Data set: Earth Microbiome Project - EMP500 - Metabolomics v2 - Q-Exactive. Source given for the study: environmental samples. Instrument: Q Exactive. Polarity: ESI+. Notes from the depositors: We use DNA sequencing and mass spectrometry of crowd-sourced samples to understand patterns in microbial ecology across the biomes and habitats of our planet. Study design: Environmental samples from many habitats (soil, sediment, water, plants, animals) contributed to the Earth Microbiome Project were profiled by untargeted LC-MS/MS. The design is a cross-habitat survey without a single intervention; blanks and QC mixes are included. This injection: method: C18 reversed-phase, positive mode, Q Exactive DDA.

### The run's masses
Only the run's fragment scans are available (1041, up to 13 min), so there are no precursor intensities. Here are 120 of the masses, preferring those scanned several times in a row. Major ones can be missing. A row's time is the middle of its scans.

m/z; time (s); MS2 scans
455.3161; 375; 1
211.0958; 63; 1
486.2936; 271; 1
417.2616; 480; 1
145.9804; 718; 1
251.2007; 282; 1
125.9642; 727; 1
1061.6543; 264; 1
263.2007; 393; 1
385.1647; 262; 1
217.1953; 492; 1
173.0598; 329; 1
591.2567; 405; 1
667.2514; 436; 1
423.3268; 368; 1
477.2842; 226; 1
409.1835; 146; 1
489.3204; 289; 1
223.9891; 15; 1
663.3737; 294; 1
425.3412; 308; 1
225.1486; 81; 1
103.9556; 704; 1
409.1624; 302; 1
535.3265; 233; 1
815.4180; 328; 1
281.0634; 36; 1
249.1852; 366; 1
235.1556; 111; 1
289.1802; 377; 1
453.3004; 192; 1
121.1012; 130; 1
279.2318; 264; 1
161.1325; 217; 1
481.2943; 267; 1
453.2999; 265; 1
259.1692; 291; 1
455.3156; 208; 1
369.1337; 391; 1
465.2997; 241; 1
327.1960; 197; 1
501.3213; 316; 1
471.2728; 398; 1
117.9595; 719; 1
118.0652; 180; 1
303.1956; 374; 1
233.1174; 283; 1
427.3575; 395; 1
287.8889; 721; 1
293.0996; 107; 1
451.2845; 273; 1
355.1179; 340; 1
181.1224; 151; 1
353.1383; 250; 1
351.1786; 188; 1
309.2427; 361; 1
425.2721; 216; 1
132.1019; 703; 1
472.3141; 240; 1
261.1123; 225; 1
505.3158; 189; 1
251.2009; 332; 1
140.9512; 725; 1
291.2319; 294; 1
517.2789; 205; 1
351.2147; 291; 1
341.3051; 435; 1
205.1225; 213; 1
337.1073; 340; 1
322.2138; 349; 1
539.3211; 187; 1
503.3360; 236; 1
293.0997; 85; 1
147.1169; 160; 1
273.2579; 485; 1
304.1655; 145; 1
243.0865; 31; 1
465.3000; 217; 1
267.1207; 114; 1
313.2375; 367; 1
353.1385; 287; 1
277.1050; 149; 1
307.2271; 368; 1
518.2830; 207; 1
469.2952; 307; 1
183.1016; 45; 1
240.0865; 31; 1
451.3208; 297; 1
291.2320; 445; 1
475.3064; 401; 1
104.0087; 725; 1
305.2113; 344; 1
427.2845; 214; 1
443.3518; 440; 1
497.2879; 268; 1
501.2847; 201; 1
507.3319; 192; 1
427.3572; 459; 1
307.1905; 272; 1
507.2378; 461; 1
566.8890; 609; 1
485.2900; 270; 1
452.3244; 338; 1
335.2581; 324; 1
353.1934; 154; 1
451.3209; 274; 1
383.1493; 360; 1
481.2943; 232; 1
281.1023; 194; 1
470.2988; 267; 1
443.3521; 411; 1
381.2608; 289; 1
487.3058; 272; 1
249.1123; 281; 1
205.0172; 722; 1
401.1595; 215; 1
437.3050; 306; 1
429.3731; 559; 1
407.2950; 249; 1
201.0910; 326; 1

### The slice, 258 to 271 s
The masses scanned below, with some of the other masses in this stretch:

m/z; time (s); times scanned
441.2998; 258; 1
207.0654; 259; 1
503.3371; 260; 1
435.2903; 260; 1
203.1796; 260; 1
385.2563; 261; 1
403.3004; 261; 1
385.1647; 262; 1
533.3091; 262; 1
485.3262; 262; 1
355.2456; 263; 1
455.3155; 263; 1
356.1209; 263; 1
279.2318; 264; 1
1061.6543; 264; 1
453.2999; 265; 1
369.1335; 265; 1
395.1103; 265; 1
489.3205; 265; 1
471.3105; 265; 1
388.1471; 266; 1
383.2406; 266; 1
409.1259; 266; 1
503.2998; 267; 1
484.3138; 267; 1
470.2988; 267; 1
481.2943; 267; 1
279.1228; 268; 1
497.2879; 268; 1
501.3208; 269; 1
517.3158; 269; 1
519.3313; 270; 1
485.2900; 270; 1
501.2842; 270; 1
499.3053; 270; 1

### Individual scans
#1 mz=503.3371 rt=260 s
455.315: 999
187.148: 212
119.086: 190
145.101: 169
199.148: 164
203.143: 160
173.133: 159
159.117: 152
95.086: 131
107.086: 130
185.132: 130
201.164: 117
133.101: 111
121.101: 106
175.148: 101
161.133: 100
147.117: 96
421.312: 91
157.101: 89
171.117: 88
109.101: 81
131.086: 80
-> Ion formula C30H47O6+; adduct and structure open.
Fragment ions: 455.315 = C29H43O4+ (loss of CH4O2); 203.143 = C14H19O+; 201.164 = C15H21+; 199.148 = C15H19+; 187.148 = C14H19+; 185.132 = C14H17+; 175.148 = C13H19+; 119.086 = C9H11+; 109.101 = C8H13+; 107.086 = C8H11+; 95.086 = C7H11+

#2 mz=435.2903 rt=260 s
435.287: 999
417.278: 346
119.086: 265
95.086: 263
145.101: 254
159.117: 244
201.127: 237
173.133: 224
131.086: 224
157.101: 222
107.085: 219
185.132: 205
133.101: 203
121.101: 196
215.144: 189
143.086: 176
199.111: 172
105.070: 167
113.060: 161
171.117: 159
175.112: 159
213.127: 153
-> Ion formula C29H39O3+; adduct and structure open.
Fragment ions: 435.287 = C29H39O3+ precursor; 417.278 = C29H37O2+ (loss of H2O); 215.144 = C15H19O+; 213.127 = C15H17O+; 201.127 = C14H17O+; 199.111 = C14H15O+; 185.132 = C14H17+; 175.112 = C12H15O+; 143.086 = C11H11+; 119.086 = C9H11+; 113.060 = C6H9O2+; 107.085 = C8H11+; 105.070 = C8H9+; 95.086 = C7H11+

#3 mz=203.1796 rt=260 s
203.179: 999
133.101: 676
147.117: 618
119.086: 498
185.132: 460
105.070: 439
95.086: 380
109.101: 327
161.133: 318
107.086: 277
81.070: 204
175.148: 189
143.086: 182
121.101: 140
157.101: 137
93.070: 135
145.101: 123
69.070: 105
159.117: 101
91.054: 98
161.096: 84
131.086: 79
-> Ion formula C15H23+; adduct and structure open.
Fragment ions: 203.179 = C15H23+ precursor; 175.148 = C13H19+ (loss of C2H4); 119.086 = C9H11+ (loss of C6H12); 109.101 = C8H13+ (loss of C7H10); 107.086 = C8H11+ (loss of C7H12); 105.070 = C8H9+ (loss of C7H14); 95.086 = C7H11+; 93.070 = C7H9+; 91.054 = C7H7+; 81.070 = C6H9+; 69.070 = C5H9+

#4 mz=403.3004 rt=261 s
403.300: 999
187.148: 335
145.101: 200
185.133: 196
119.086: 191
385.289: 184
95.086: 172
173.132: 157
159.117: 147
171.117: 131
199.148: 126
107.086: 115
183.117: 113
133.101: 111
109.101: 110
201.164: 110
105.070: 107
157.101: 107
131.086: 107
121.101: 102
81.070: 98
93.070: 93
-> Ion formula C29H39O+; adduct and structure open. This ion alone may not settle the call.
Fragment ions: 403.300 = C29H39O+ precursor; 385.289 = C29H37+ (loss of H2O); 201.164 = C15H21+; 199.148 = C15H19+; 187.148 = C14H19+; 185.133 = C14H17+; 183.117 = C14H15+; 119.086 = C9H11+; 109.101 = C8H13+; 107.086 = C8H11+; 105.070 = C8H9+; 95.086 = C7H11+; 93.070 = C7H9+; 81.070 = C6H9+

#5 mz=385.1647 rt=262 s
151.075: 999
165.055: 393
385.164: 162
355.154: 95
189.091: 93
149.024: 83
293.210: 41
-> Ion formula C22H25O6+; adduct and structure open.
Fragment ions: 385.164 = C22H25O6+ precursor; 355.154 = C21H23O5+ (loss of CH2O); 189.091 = C12H13O2+; 165.055 = C9H9O3+; 151.075 = C9H11O2+; 149.024 = C8H5O3+

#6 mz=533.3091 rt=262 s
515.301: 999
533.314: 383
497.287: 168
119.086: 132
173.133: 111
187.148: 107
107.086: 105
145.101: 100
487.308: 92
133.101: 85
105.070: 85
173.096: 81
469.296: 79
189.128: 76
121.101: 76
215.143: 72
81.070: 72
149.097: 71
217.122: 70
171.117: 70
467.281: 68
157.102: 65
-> Ion formula probably C28H46NaO8+.

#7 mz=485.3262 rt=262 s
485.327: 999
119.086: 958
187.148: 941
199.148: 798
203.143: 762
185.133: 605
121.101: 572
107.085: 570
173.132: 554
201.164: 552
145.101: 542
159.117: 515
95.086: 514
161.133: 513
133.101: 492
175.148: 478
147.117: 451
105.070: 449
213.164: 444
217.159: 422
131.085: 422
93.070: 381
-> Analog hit: Asiatic Acid | CC1CCC2(C(=O)O)CCC3(C)C(=CCC4C5(C)CC(O)C(O)C(C)(CO)C5CCC43C)C2C1C | [M+H-H2O]+ | delta +13.9793 | +O -H2. 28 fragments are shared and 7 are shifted. Ion formula C30H45O5+. Reads as CH2 oxidized to a carbonyl. Treat the relationship as a lead only.
Fragment ions: 485.327 = C30H45O5+ precursor; 217.159 = C15H21O+; 213.164 = C16H21+; 203.143 = C14H19O+; 201.164 = C15H21+; 199.148 = C15H19+; 187.148 = C14H19+; 175.148 = C13H19+; 119.086 = C9H11+; 107.085 = C8H11+; 105.070 = C8H9+; 95.086 = C7H11+; 93.070 = C7H9+

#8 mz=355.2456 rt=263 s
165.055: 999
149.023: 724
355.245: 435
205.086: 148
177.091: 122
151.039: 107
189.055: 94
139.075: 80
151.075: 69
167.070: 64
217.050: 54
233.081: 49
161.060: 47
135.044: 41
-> Formula candidates: C18H36NaO5+ 0.10.

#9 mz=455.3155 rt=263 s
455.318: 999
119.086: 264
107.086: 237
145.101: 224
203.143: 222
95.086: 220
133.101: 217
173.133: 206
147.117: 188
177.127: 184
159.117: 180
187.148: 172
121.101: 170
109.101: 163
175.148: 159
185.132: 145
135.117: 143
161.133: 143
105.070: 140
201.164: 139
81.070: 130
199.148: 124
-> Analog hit: Alisol B 23-acetate | CC(=O)OC(CC(C)C1=C2CC(O)C3C4(C)CCC(=O)C(C)(C)C4CCC3(C)C2(C)CC1)C1OC1(C)C | [M+H-H2O]+ | delta -42.0470 | -C3H6. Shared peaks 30, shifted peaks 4. That gives C29H43O4+. The scaffold is a hypothesis.
Fragment ions: 455.318 = C29H43O4+ precursor; 203.143 = C14H19O+; 201.164 = C15H21+; 199.148 = C15H19+; 187.148 = C14H19+; 177.127 = C12H17O+; 175.148 = C13H19+; 119.086 = C9H11+; 109.101 = C8H13+; 107.086 = C8H11+; 105.070 = C8H9+; 95.086 = C7H11+; 81.070 = C6H9+

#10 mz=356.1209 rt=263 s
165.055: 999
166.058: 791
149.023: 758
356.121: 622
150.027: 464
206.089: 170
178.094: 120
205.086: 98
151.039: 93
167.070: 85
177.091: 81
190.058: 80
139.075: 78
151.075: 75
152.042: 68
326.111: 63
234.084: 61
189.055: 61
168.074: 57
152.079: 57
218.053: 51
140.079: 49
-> By mass alone: 151.075 C9H11O2+.

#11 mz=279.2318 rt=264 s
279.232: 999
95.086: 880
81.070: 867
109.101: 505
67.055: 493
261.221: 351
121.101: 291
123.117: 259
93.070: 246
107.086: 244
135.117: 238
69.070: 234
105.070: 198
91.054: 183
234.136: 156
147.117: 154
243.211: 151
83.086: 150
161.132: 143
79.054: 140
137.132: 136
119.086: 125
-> Ion formula C18H31O2+; adduct and structure open. Likely class: Fatty Acyls.
Fragment ions: 279.232 = C18H31O2+ precursor; 261.221 = C18H29O+ (loss of H2O); 243.211 = C18H27+ (loss of 2 H2O); 137.132 = C10H17+; 123.117 = C9H15+; 119.086 = C9H11+; 109.101 = C8H13+; 107.086 = C8H11+; 105.070 = C8H9+; 95.086 = C7H11+; 93.070 = C7H9+; 91.054 = C7H7+; 83.086 = C6H11+; 81.070 = C6H9+; 79.054 = C6H7+; 69.070 = C5H9+; 67.055 = C5H7+

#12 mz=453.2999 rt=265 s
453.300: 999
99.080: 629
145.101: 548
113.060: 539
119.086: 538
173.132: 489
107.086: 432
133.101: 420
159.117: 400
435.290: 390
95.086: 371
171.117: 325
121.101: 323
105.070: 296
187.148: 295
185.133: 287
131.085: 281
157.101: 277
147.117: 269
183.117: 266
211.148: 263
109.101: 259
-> Ion formula C29H41O4+; adduct and structure open.
Fragment ions: 453.300 = C29H41O4+ precursor; 435.290 = C29H39O3+ (loss of H2O); 211.148 = C16H19+; 187.148 = C14H19+; 185.133 = C14H17+; 183.117 = C14H15+; 119.086 = C9H11+; 113.060 = C6H9O2+; 109.101 = C8H13+; 107.086 = C8H11+; 105.070 = C8H9+; 99.080 = C6H11O+; 95.086 = C7H11+

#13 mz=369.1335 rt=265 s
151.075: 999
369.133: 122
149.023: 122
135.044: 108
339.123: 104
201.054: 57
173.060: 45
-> Ion formula C21H21O6+; adduct and structure open.
Fragment ions: 369.133 = C21H21O6+ precursor; 339.123 = C20H19O5+ (loss of CH2O); 201.054 = C12H9O3+; 173.060 = C11H9O2+; 151.075 = C9H11O2+; 149.023 = C8H5O3+; 135.044 = C8H7O2+

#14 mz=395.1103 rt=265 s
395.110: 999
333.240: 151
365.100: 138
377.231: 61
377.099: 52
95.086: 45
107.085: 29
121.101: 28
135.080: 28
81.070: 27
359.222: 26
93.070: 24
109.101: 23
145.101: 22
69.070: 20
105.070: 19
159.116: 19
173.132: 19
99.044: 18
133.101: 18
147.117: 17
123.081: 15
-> Ion formula probably C20H20NaO7+.
Fragment ions: 395.110 = C20H20NaO7+ precursor; 377.099 = C20H18NaO6+ (loss of H2O); 365.100 = C19H18NaO6+ (loss of CH2O); 135.080 = C9H11O+; 123.081 = C8H11O+; 109.101 = C8H13+; 107.085 = C8H11+; 105.070 = C8H9+; 99.044 = C5H7O2+; 95.086 = C7H11+; 93.070 = C7H9+; 81.070 = C6H9+; 69.070 = C5H9+

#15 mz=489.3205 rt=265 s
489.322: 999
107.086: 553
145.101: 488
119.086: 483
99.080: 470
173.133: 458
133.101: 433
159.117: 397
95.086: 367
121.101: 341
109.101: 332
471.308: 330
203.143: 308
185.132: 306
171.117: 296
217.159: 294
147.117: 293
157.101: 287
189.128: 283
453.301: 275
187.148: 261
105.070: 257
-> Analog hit: 11-Anhydro-16-oxoalisol A | CC(CC(O)C(O)C(C)(C)O)C1=C2C=CC3C4(C)CCC(=O)C(C)(C)C4CCC3(C)C2(C)CC1=O | [M+H]+ | delta +1.9793 | +O -CH2. (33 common, 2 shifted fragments) Ion C29H45O6+, neutral C29H44O6. The formula is firmer than the structure.
Fragment ions: 489.322 = C29H45O6+ precursor; 203.143 = C14H19O+; 189.128 = C13H17O+; 187.148 = C14H19+; 185.132 = C14H17+; 119.086 = C9H11+; 109.101 = C8H13+; 107.086 = C8H11+; 105.070 = C8H9+; 95.086 = C7H11+

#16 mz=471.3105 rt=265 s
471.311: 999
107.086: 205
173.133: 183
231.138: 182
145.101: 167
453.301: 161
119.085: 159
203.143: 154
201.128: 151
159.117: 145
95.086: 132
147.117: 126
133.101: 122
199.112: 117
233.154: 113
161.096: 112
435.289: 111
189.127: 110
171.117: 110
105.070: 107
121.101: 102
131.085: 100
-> Ion formula C29H43O5+; adduct and structure open.
Fragment ions: 471.311 = C29H43O5+ precursor; 453.301 = C29H41O4+ (loss of H2O); 435.289 = C29H39O3+ (loss of 2 H2O); 233.154 = C15H21O2+; 231.138 = C15H19O2+; 203.143 = C14H19O+; 201.128 = C14H17O+; 199.112 = C14H15O+; 189.127 = C13H17O+; 161.096 = C11H13O+; 119.085 = C9H11+; 107.086 = C8H11+; 105.070 = C8H9+; 95.086 = C7H11+

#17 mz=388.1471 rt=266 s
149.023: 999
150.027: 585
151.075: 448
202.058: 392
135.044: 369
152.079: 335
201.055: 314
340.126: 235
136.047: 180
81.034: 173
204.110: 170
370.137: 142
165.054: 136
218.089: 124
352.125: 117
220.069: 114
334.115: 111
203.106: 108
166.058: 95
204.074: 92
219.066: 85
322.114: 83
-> Neutral losses: H2O to 370.137, 2 H2O to 352.125, 3 H2O to 334.115. By mass alone: 151.075 C9H11O2+, 81.034 C5H5O+.

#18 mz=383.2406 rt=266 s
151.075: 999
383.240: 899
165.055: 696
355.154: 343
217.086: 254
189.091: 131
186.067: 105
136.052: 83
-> Ion formula probably C19H36NaO6+. This ion alone may not settle the call.
Fragment ions: 383.240 = C19H36NaO6+ precursor; 189.091 = C12H13O2+; 165.055 = C9H9O3+; 151.075 = C9H11O2+

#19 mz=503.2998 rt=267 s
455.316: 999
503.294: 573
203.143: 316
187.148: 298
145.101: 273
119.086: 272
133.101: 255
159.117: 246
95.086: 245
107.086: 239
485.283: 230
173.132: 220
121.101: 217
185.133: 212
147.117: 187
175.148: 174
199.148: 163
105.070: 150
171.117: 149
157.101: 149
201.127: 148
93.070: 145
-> By mass alone: 119.086 C9H11+, 107.086 C8H11+, 105.070 C8H9+, 95.086 C7H11+, 93.070 C7H9+. Formula candidates: C29H43O7+ 0.37.

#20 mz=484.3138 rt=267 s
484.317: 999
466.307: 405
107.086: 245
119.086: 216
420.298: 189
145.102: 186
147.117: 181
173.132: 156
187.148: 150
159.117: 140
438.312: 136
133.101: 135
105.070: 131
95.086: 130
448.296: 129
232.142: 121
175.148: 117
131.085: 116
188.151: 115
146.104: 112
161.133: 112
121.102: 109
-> Ion formula C30H43O5+; adduct and structure open. The selected precursor is its M+1 isotope peak.

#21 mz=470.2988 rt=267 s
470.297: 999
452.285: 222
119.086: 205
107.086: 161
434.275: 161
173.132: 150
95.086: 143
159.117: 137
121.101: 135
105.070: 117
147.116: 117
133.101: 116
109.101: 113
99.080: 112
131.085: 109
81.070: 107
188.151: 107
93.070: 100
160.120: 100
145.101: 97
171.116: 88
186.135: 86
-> By mass alone: 119.086 C9H11+, 109.101 C8H13+, 107.086 C8H11+, 105.070 C8H9+, 99.080 C6H11O+, 95.086 C7H11+, 93.070 C7H9+, 81.070 C6H9+.

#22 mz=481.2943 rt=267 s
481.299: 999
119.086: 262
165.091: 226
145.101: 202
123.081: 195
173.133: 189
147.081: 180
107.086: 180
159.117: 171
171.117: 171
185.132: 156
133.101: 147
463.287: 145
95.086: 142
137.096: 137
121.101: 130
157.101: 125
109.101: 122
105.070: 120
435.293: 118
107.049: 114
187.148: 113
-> Formula candidates: C30H41O5+ 0.65; C23H46O8P+ 0.16; C22H45N2O7S+ 0.14. Under C30H41O5+: peaks explained: 187.148 C14H19+, 185.132 C14H17+, 165.091 C10H13O2+, 147.081 C10H11O+, 137.096 C9H13O+, 123.081 C8H11O+, 119.086 C9H11+, 109.101 C8H13+, 107.086 C8H11+, 107.049 C7H7O+, 105.070 C8H9+, 95.086 C7H11+.

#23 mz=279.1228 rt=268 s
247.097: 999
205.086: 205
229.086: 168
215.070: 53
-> C15H19O5+; most likely C15H18O5 as [M+H]+. No structure assigned.
Fragment ions: 247.097 = C14H15O4+ (loss of CH4O); 229.086 = C14H13O3+; 215.070 = C13H11O3+; 205.086 = C12H13O3+ (loss of C3H6O2)

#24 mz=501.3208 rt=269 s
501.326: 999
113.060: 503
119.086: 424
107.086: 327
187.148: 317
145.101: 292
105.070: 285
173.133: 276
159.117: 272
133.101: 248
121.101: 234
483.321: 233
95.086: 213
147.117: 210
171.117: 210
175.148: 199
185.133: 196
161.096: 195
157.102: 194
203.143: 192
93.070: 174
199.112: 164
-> Formula candidates: C30H45O6+ 0.78. Under C30H45O6+: peaks explained: 203.143 C14H19O+, 199.112 C14H15O+, 187.148 C14H19+, 185.133 C14H17+, 175.148 C13H19+, 161.096 C11H13O+, 119.086 C9H11+, 113.060 C6H9O2+, 107.086 C8H11+, 105.070 C8H9+, 95.086 C7H11+, 93.070 C7H9+.

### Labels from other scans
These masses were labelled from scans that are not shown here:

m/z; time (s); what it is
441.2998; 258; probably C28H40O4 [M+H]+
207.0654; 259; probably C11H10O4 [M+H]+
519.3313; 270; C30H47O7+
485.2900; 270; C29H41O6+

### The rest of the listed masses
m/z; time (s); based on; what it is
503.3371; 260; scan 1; C30H47O6+
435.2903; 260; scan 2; C29H39O3+
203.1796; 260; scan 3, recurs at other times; C15H23+ (perhaps background, or a peak's tail)
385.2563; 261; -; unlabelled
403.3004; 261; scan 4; probably C29H39O+
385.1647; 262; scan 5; C22H25O6+
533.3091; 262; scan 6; tentatively C28H46NaO8+
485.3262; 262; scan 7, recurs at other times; C30H45O5+ (perhaps background, or a peak's tail)
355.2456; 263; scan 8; unlabelled
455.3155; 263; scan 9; C29H43O4+
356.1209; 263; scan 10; unlabelled
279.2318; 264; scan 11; C18H31O2+
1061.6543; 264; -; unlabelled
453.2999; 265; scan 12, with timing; probably [M+H-2H2O]+ of the molecule that gives 489.3205 (C29H44O6)
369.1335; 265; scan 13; C21H21O6+
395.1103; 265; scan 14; tentatively C20H20NaO7+
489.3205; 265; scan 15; probably C29H44O6 [M+H]+
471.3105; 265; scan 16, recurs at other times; C29H43O5+ (perhaps background, or a peak's tail)
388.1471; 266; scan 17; unlabelled
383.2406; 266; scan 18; tentatively C19H36NaO6+
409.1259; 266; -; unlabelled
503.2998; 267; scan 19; unlabelled
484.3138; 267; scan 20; perhaps an isotope peak of C30H43O5+
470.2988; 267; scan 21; unlabelled
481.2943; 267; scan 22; unlabelled
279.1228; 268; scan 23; probably C15H18O5 [M+H]+
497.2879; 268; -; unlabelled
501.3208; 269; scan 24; unlabelled
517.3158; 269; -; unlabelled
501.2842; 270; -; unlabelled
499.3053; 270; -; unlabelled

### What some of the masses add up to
- At 265 s, 2 masses probably come from one molecule, C29H44O6: 489.3205 [M+H]+ and 453.2999 [M+H-2H2O]+.